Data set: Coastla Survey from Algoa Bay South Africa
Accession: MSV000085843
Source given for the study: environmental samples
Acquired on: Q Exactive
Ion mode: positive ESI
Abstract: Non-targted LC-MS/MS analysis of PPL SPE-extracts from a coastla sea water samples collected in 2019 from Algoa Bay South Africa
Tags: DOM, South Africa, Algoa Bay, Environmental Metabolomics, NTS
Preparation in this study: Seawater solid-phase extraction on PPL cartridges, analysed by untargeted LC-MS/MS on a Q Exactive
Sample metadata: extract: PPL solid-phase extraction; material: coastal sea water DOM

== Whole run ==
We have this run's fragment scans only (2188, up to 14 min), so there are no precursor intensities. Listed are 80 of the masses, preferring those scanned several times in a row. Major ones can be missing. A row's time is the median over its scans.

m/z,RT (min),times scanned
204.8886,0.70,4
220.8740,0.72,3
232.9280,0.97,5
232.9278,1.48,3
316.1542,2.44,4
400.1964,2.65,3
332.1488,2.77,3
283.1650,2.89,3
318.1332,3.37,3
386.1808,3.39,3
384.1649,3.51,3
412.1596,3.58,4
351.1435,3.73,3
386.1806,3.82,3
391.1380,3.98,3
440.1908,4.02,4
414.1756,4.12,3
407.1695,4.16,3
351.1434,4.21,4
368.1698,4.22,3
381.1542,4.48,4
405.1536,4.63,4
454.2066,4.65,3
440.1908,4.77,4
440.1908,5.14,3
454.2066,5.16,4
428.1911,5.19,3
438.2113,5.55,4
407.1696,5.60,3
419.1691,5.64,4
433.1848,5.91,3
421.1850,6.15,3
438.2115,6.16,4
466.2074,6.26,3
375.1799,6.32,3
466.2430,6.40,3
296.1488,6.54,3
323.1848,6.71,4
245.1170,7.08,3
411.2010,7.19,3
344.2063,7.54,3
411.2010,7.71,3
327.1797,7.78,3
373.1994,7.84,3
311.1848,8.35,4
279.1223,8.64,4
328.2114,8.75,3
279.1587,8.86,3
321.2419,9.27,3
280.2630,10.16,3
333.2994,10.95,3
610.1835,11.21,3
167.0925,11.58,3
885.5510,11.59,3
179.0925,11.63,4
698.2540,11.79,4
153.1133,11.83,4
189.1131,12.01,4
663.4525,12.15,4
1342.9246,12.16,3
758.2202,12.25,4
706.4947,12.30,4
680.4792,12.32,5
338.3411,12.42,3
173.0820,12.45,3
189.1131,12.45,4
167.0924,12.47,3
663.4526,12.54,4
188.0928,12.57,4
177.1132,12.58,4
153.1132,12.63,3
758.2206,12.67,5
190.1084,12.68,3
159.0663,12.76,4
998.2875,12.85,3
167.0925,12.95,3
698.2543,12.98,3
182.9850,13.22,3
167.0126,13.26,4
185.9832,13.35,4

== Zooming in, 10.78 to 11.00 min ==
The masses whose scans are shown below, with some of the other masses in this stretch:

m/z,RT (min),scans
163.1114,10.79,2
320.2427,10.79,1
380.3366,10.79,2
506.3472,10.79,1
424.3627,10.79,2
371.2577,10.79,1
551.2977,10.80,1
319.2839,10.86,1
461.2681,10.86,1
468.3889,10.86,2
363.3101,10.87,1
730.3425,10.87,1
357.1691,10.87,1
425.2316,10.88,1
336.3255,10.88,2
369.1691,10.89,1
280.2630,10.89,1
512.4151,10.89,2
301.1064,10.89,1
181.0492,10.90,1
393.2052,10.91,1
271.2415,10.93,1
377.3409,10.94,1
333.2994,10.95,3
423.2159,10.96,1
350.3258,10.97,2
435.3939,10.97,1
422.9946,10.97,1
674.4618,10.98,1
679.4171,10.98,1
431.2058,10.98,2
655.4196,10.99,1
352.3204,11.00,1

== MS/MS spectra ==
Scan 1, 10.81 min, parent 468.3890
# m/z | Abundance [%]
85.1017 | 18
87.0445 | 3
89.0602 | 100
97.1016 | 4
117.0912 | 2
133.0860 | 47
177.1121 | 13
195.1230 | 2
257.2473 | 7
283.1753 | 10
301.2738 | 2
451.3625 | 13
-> C24H54NO7+; most likely C24H50O7 as [M+NH4]+. No structure assigned. Likely class: Organooxygen compounds.
Peak formulas, by exact mass:
451.3625 = C24H51O7+ loss of NH3
283.1753 = C12H27O7+ loss of C12H27N
257.2473 = C16H33O2+
97.1016 = C7H13+
85.1017 = C6H13+
Structure candidates for C24H50O7 [M+NH4]+, most likely first:
Hexaethylene glycol monododecyl ether, CCCCCCCCCCCCOCCOCCOCCOCCOCCOCCO, p=0.38
CCCCCCCCCCC(C)OCCOCCOCCOCCOCCOCCO (in silico), p=0.05
none of these, p=0.57

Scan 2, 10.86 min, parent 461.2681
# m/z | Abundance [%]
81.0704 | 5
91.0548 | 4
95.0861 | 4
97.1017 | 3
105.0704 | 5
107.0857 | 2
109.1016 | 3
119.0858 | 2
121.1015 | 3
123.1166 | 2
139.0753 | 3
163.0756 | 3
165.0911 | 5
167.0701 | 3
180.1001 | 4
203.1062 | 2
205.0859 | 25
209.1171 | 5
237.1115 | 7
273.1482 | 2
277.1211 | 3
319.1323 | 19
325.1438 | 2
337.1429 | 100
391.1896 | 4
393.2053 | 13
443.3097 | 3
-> C30H37O4+; most likely C30H36O4 as [M+H]+. No structure assigned.
Peak formulas, by exact mass:
337.1429 = C21H21O4+ loss of C9H16
209.1171 = C12H17O3+
205.0859 = C12H13O3+
165.0911 = C10H13O2+
105.0704 = C8H9+
95.0861 = C7H11+
81.0704 = C6H9+

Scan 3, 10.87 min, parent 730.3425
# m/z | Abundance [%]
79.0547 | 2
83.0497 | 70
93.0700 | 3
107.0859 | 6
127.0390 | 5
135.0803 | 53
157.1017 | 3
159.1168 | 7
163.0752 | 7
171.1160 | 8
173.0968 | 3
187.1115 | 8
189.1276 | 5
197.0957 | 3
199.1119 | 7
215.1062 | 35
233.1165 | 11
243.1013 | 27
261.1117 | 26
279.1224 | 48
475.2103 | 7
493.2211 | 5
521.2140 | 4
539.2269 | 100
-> C38H52NO13+; most likely C38H48O13 as [M+NH4]+. No structure assigned.
Peak formulas, by exact mass:
539.2269 = C30H35O9+ loss of C8H17NO4
279.1224 = C15H19O5+
261.1117 = C15H17O4+
243.1013 = C15H15O3+
215.1062 = C14H15O2+
199.1119 = C14H15O+
189.1276 = C13H17O+
187.1115 = C13H15O+
163.0752 = C10H11O2+
159.1168 = C12H15+
127.0390 = C6H7O3+
107.0859 = C8H11+
83.0497 = C5H7O+

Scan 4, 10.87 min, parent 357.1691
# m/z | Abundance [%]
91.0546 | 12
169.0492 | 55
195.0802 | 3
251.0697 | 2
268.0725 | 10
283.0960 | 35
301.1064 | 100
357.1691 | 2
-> C21H25O5+; most likely C21H24O5 as [M+H]+. No structure assigned. Likely class: Linear 1,3-diarylpropanoids.
Peak formulas, by exact mass:
357.1691 = precursor
283.0960 = C17H15O4+ loss of C4H10O
169.0492 = C8H9O4+ loss of C13H16O
91.0546 = C7H7+
Structure candidates for C21H24O5 [M+H]+, most likely first:
2',4',6'-Trihydroxy-3'-methoxy-5'-prenyldihydrochalcone, COc1c(O)c(CC=C(C)C)c(O)c(C(=O)CCc2ccccc2)c1O, p=0.18
none of these, p=0.82

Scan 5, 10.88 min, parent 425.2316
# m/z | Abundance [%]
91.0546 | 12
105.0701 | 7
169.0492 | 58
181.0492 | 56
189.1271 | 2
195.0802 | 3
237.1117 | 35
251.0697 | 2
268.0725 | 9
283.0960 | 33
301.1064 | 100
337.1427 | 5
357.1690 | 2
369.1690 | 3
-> C26H33O5+; most likely C26H32O5 as [M+H]+. No structure assigned.
Peak formulas, by exact mass:
283.0960 = C17H15O4+ loss of C9H18O
237.1117 = C13H17O4+ loss of C13H16O
181.0492 = C9H9O4+
169.0492 = C8H9O4+
105.0701 = C8H9+
91.0546 = C7H7+
Structure candidates for C26H32O5 [M+H]+, most likely first:
COC1(CC=C(C)C)C(=O)C(C(=O)CCc2ccccc2)=C(O)C(CC=C(C)C)=C1O, p=0.35
none of these, p=0.65

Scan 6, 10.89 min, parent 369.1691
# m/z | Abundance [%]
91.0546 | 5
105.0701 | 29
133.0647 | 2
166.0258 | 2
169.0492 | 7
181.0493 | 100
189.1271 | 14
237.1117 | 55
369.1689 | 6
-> Composition C22H25O5+; not identified further.
Peak formulas, by exact mass:
369.1689 = precursor
237.1117 = C13H17O4+ loss of C9H8O
189.1271 = C13H17O+ loss of C9H8O4
181.0493 = C9H9O4+ loss of C13H16O
169.0492 = C8H9O4+
105.0701 = C8H9+
91.0546 = C7H7+

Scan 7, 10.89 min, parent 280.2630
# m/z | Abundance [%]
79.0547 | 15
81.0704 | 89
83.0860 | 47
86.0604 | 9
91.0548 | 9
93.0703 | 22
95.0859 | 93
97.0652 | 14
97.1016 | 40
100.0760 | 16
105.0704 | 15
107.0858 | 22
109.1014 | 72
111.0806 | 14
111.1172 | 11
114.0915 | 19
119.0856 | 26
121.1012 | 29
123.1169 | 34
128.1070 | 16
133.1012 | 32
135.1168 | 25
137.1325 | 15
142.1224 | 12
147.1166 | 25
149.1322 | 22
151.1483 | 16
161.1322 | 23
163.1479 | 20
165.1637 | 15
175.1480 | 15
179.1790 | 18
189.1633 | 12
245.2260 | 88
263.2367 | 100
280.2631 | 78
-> Composition C18H34NO+; not identified further. Likely class: Fatty Acyls.
Peak formulas, by exact mass:
280.2631 = precursor
263.2367 = C18H31O+ loss of NH3
245.2260 = C18H29+ loss of H2O + NH3
179.1790 = C13H23+ loss of C5H11NO
165.1637 = C12H21+ loss of C6H13NO
163.1479 = C12H19+ loss of C6H15NO
151.1483 = C11H19+ loss of C7H15NO
149.1322 = C11H17+ loss of C7H17NO
147.1166 = C11H15+
142.1224 = C8H16NO+ loss of C10H18
137.1325 = C10H17+ loss of C8H17NO
135.1168 = C10H15+ loss of C8H19NO
128.1070 = C7H14NO+ loss of C11H20
123.1169 = C9H15+ loss of C9H19NO
121.1012 = C9H13+ loss of C9H21NO
119.0856 = C9H11+
114.0915 = C6H12NO+ loss of C12H22
111.1172 = C8H15+ loss of C10H19NO
111.0806 = C7H11O+ loss of C11H23N
109.1014 = C8H13+ loss of C10H21NO
107.0858 = C8H11+ loss of C10H23NO
105.0704 = C8H9+
100.0760 = C5H10NO+ loss of C13H24
97.1016 = C7H13+ loss of C11H21NO
97.0652 = C6H9O+ loss of C12H25N
95.0859 = C7H11+ loss of C11H23NO
93.0703 = C7H9+ loss of C11H25NO
91.0548 = C7H7+
86.0604 = C4H8NO+ loss of C14H26
83.0860 = C6H11+ loss of C12H23NO
81.0704 = C6H9+ loss of C12H25NO
79.0547 = C6H7+

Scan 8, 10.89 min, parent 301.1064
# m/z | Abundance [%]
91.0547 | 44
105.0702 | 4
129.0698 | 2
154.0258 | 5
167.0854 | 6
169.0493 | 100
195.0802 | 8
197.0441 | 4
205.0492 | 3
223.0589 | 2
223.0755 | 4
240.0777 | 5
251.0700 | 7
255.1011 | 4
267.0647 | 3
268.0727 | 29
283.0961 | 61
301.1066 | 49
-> Composition C17H17O5+; not identified further.
Peak formulas, by exact mass:
301.1066 = precursor
283.0961 = C17H15O4+ loss of H2O
268.0727 = C16H12O4+•
255.1011 = C16H15O3+ loss of CH2O2
251.0700 = C16H11O3+
223.0755 = C15H11O2+ loss of C2H6O3
195.0802 = C14H11O+ loss of C3H6O4
169.0493 = C8H9O4+ loss of C9H8O
167.0854 = C13H11+ loss of C4H6O5
105.0702 = C8H9+ loss of C9H8O5
91.0547 = C7H7+

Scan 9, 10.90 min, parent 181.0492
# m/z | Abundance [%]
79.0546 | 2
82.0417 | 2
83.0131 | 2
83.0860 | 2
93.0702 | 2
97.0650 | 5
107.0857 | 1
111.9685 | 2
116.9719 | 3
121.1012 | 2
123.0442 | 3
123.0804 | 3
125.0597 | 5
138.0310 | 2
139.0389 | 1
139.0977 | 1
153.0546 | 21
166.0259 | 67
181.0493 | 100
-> Composition C9H9O4+; not identified further.
Peak formulas, by exact mass:
181.0493 = precursor
166.0259 = C8H6O4+•
153.0546 = C8H9O3+ loss of CO
125.0597 = C7H9O2+ loss of C2O2
123.0442 = C7H7O2+ loss of C2H2O2
97.0650 = C6H9O+ loss of C3O3

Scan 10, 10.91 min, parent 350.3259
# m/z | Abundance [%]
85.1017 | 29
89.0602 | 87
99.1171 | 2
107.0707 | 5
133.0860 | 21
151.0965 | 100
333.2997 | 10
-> Tentatively 2-[2-(2-tridecoxyethoxy)ethoxy]ethanol, CCCCCCCCCCCCCOCCOCCOCCO or a related isomer (C19H40O4, [M+NH4]+). Likely class: Organooxygen compounds.
Peak formulas, by exact mass:
333.2997 = C19H41O4+ loss of NH3
151.0965 = C6H15O4+ loss of C13H29N
107.0707 = C4H11O3+
85.1017 = C6H13+

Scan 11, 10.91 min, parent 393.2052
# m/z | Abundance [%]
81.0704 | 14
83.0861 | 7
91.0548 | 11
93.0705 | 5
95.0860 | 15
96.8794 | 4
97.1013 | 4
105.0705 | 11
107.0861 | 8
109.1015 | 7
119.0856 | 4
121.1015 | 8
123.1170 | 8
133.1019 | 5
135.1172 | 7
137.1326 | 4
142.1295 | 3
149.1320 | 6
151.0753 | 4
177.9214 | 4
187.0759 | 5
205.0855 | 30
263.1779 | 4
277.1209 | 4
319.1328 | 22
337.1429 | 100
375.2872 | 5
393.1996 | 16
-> C25H29O4+; most likely C25H28O4 as [M+H]+. No structure assigned.
Peak formulas, by exact mass:
337.1429 = C21H21O4+ loss of C4H8
319.1328 = C21H19O3+ loss of C4H10O
205.0855 = C12H13O3+ loss of C13H16O
187.0759 = C12H11O2+
151.0753 = C9H11O2+
149.1320 = C11H17+
137.1326 = C10H17+
135.1172 = C10H15+
123.1170 = C9H15+
121.1015 = C9H13+
119.0856 = C9H11+
109.1015 = C8H13+
107.0861 = C8H11+
105.0705 = C8H9+
95.0860 = C7H11+
93.0705 = C7H9+
91.0548 = C7H7+
83.0861 = C6H11+
81.0704 = C6H9+

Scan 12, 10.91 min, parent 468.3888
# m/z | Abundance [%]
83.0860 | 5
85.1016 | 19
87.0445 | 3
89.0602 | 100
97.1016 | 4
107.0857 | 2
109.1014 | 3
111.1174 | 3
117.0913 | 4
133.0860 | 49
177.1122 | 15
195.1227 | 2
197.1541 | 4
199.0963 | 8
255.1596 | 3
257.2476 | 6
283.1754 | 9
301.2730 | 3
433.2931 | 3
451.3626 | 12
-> C24H54NO7+; most likely C24H50O7 as [M+NH4]+. No structure assigned. Likely class: Organooxygen compounds.
Peak formulas, by exact mass:
451.3626 = C24H51O7+ loss of NH3
283.1754 = C12H27O7+ loss of C12H27N
257.2476 = C16H33O2+
199.0963 = C10H15O4+
197.1541 = C12H21O2+
97.1016 = C7H13+
85.1016 = C6H13+
83.0860 = C6H11+
Structure candidates for C24H50O7 [M+NH4]+, most likely first:
Hexaethylene glycol monododecyl ether, CCCCCCCCCCCCOCCOCCOCCOCCOCCOCCO, p=0.38
CCCCCCCCCCC(C)OCCOCCOCCOCCOCCOCCO (in silico), p=0.05
none of these, p=0.57

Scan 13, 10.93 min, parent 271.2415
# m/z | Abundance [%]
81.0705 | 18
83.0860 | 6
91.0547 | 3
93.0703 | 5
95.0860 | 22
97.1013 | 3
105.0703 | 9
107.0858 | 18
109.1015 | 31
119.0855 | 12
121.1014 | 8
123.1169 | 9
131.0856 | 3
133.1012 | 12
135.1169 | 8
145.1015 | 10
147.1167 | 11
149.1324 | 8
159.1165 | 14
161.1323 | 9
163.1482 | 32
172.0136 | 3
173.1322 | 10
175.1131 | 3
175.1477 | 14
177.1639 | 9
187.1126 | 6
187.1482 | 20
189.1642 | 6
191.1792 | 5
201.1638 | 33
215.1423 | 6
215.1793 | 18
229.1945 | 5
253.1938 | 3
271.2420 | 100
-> Composition C20H31+; not identified further.
Peak formulas, by exact mass:
271.2420 = precursor
229.1945 = C17H25+ loss of C3H6
215.1793 = C16H23+ loss of C4H8
201.1638 = C15H21+ loss of C5H10
191.1792 = C14H23+ loss of C6H8
189.1642 = C14H21+ loss of C6H10
187.1482 = C14H19+ loss of C6H12
177.1639 = C13H21+ loss of C7H10
175.1477 = C13H19+ loss of C7H12
173.1322 = C13H17+ loss of C7H14
163.1482 = C12H19+ loss of C8H12
161.1323 = C12H17+ loss of C8H14
159.1165 = C12H15+ loss of C8H16
149.1324 = C11H17+ loss of C9H14
147.1167 = C11H15+ loss of C9H16
135.1169 = C10H15+ loss of C10H16
131.0856 = C10H11+ loss of C10H20
123.1169 = C9H15+ loss of C11H16
121.1014 = C9H13+ loss of C11H18
119.0855 = C9H11+ loss of C11H20
109.1015 = C8H13+ loss of C12H18
107.0858 = C8H11+ loss of C12H20
105.0703 = C8H9+ loss of C12H22
97.1013 = C7H13+ loss of C13H18
95.0860 = C7H11+ loss of C13H20
93.0703 = C7H9+ loss of C13H22
91.0547 = C7H7+ loss of C13H24
83.0860 = C6H11+ loss of C14H20
81.0705 = C6H9+ loss of C14H22

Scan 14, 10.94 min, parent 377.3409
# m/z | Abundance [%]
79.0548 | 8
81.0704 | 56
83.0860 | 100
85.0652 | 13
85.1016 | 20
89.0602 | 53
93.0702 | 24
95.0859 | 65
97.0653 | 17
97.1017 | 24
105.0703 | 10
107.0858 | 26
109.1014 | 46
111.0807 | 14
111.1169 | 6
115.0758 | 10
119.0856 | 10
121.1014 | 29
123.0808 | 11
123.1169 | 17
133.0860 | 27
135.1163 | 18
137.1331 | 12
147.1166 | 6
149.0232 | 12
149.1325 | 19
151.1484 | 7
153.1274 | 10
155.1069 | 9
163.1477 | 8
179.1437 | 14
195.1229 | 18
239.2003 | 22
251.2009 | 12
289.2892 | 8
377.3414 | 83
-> Composition C25H45O2+; not identified further.
Peak formulas, by exact mass:
377.3414 = precursor
289.2892 = C21H37+ loss of C4H8O2
251.2009 = C16H27O2+ loss of C9H18
239.2003 = C15H27O2+ loss of C10H18
179.1437 = C12H19O+ loss of C13H26O
163.1477 = C12H19+
155.1069 = C9H15O2+
153.1274 = C10H17O+
151.1484 = C11H19+
149.1325 = C11H17+
147.1166 = C11H15+
137.1331 = C10H17+
135.1163 = C10H15+
123.1169 = C9H15+
123.0808 = C8H11O+
121.1014 = C9H13+
119.0856 = C9H11+
115.0758 = C6H11O2+
111.1169 = C8H15+
111.0807 = C7H11O+
109.1014 = C8H13+
107.0858 = C8H11+
105.0703 = C8H9+
97.1017 = C7H13+
97.0653 = C6H9O+
95.0859 = C7H11+
93.0702 = C7H9+
85.1016 = C6H13+
85.0652 = C5H9O+
83.0860 = C6H11+
81.0704 = C6H9+
79.0548 = C6H7+

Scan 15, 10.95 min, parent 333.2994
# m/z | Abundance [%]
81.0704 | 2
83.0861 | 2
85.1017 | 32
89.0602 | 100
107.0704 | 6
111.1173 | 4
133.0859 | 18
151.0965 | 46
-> Comes out with scan 10, and together they fit one molecule, C19H40O4, as [M+NH4]+ there and [M+H]+ here. Tentatively 2-[2-(2-tridecoxyethoxy)ethoxy]ethanol, CCCCCCCCCCCCCOCCOCCOCCO or a related isomer (C19H40O4, [M+H]+). Likely class: Organooxygen compounds.
Peak formulas, by exact mass:
151.0965 = C6H15O4+ loss of C13H26
107.0704 = C4H11O3+
85.1017 = C6H13+

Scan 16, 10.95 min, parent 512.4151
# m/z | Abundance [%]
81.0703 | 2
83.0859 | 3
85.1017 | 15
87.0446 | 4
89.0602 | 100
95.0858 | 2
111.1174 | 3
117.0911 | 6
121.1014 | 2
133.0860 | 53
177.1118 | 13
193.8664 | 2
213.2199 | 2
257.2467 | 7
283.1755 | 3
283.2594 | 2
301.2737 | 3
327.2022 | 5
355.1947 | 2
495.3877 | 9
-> [M+NH4]+ of C26H54O8; probably Dodecylheptaglycol, CCCCCCCCCCCCOCCOCCOCCOCCOCCOCCOCCO or a near isomer. Likely class: Organooxygen compounds.
Peak formulas, by exact mass:
327.2022 = C14H31O8+ loss of C12H27N
177.1118 = C8H17O4+
117.0911 = C6H13O2+
89.0602 = C4H9O2+
87.0446 = C4H7O2+
85.1017 = C6H13+

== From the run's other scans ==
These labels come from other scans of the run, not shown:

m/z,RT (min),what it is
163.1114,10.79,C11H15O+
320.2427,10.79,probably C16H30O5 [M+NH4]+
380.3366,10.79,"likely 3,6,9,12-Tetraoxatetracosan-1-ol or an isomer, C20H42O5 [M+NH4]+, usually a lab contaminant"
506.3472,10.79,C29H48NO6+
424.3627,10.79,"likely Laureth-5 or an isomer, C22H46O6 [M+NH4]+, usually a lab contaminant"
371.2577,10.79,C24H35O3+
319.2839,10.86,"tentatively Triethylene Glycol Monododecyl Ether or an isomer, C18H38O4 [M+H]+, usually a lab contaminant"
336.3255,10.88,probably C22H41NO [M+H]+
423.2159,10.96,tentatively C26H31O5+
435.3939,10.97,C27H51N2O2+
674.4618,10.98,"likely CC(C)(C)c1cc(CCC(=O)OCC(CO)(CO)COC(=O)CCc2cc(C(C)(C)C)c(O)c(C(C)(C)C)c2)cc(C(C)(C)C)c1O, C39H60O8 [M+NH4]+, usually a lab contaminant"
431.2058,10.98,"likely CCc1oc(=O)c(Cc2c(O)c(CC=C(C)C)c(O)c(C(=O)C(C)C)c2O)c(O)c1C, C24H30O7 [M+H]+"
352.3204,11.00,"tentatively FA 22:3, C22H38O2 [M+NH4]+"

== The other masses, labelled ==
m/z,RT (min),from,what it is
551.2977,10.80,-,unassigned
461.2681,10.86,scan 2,probably C30H36O4 [M+H]+
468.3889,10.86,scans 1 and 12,probably C24H50O7 [M+NH4]+
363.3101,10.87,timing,"probably [M+H]+ of the molecule that gives 380.3366 (likely 3,6,9,12-Tetraoxatetracosan-1-ol or an isomer), usually a lab contaminant"
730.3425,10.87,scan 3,probably C38H48O13 [M+NH4]+
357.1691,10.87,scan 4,probably C21H24O5 [M+H]+
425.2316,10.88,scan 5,probably C26H32O5 [M+H]+
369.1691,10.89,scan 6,C22H25O5+
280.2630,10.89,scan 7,C18H34NO+
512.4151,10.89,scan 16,"likely Dodecylheptaglycol or an isomer, C26H54O8 [M+NH4]+, usually a lab contaminant"
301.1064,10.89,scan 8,C17H17O5+
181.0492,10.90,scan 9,C9H9O4+
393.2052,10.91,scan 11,probably C25H28O4 [M+H]+
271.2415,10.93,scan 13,C20H31+
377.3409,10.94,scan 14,C25H45O2+
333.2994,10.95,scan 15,"tentatively 2-[2-(2-tridecoxyethoxy)ethoxy]ethanol or an isomer, C19H40O4 [M+H]+, usually a lab contaminant"
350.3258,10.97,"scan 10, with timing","probably [M+NH4]+ of the molecule that gives 333.2994 (tentatively 2-[2-(2-tridecoxyethoxy)ethoxy]ethanol or an isomer), usually a lab contaminant"
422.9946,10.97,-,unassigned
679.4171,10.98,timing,"probably [M+Na]+ of the molecule that gives 674.4618 (C39H60O8), usually a lab contaminant"
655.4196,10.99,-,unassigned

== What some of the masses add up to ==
- At 10.79 min, 2 masses probably come from one molecule, likely 3,6,9,12-Tetraoxatetracosan-1-ol or an isomer (C20H42O5), usually a lab contaminant: 380.3366 [M+NH4]+ and 363.3101 [M+H]+.
- At 10.95 min, 2 masses probably come from one molecule, tentatively 2-[2-(2-tridecoxyethoxy)ethoxy]ethanol or an isomer (C19H40O4), usually a lab contaminant: 333.2994 [M+H]+ and 350.3258 [M+NH4]+.
- At 10.98 min, 2 masses probably come from one molecule, likely CC(C)(C)c1cc(CCC(=O)OCC(CO)(CO)COC(=O)CCc2cc(C(C)(C)C)c(O)c(C(C)(C)C)c2)cc(C(C)(C)C)c1O (C39H60O8), usually a lab contaminant: 674.4618 [M+NH4]+ and 679.4171 [M+Na]+.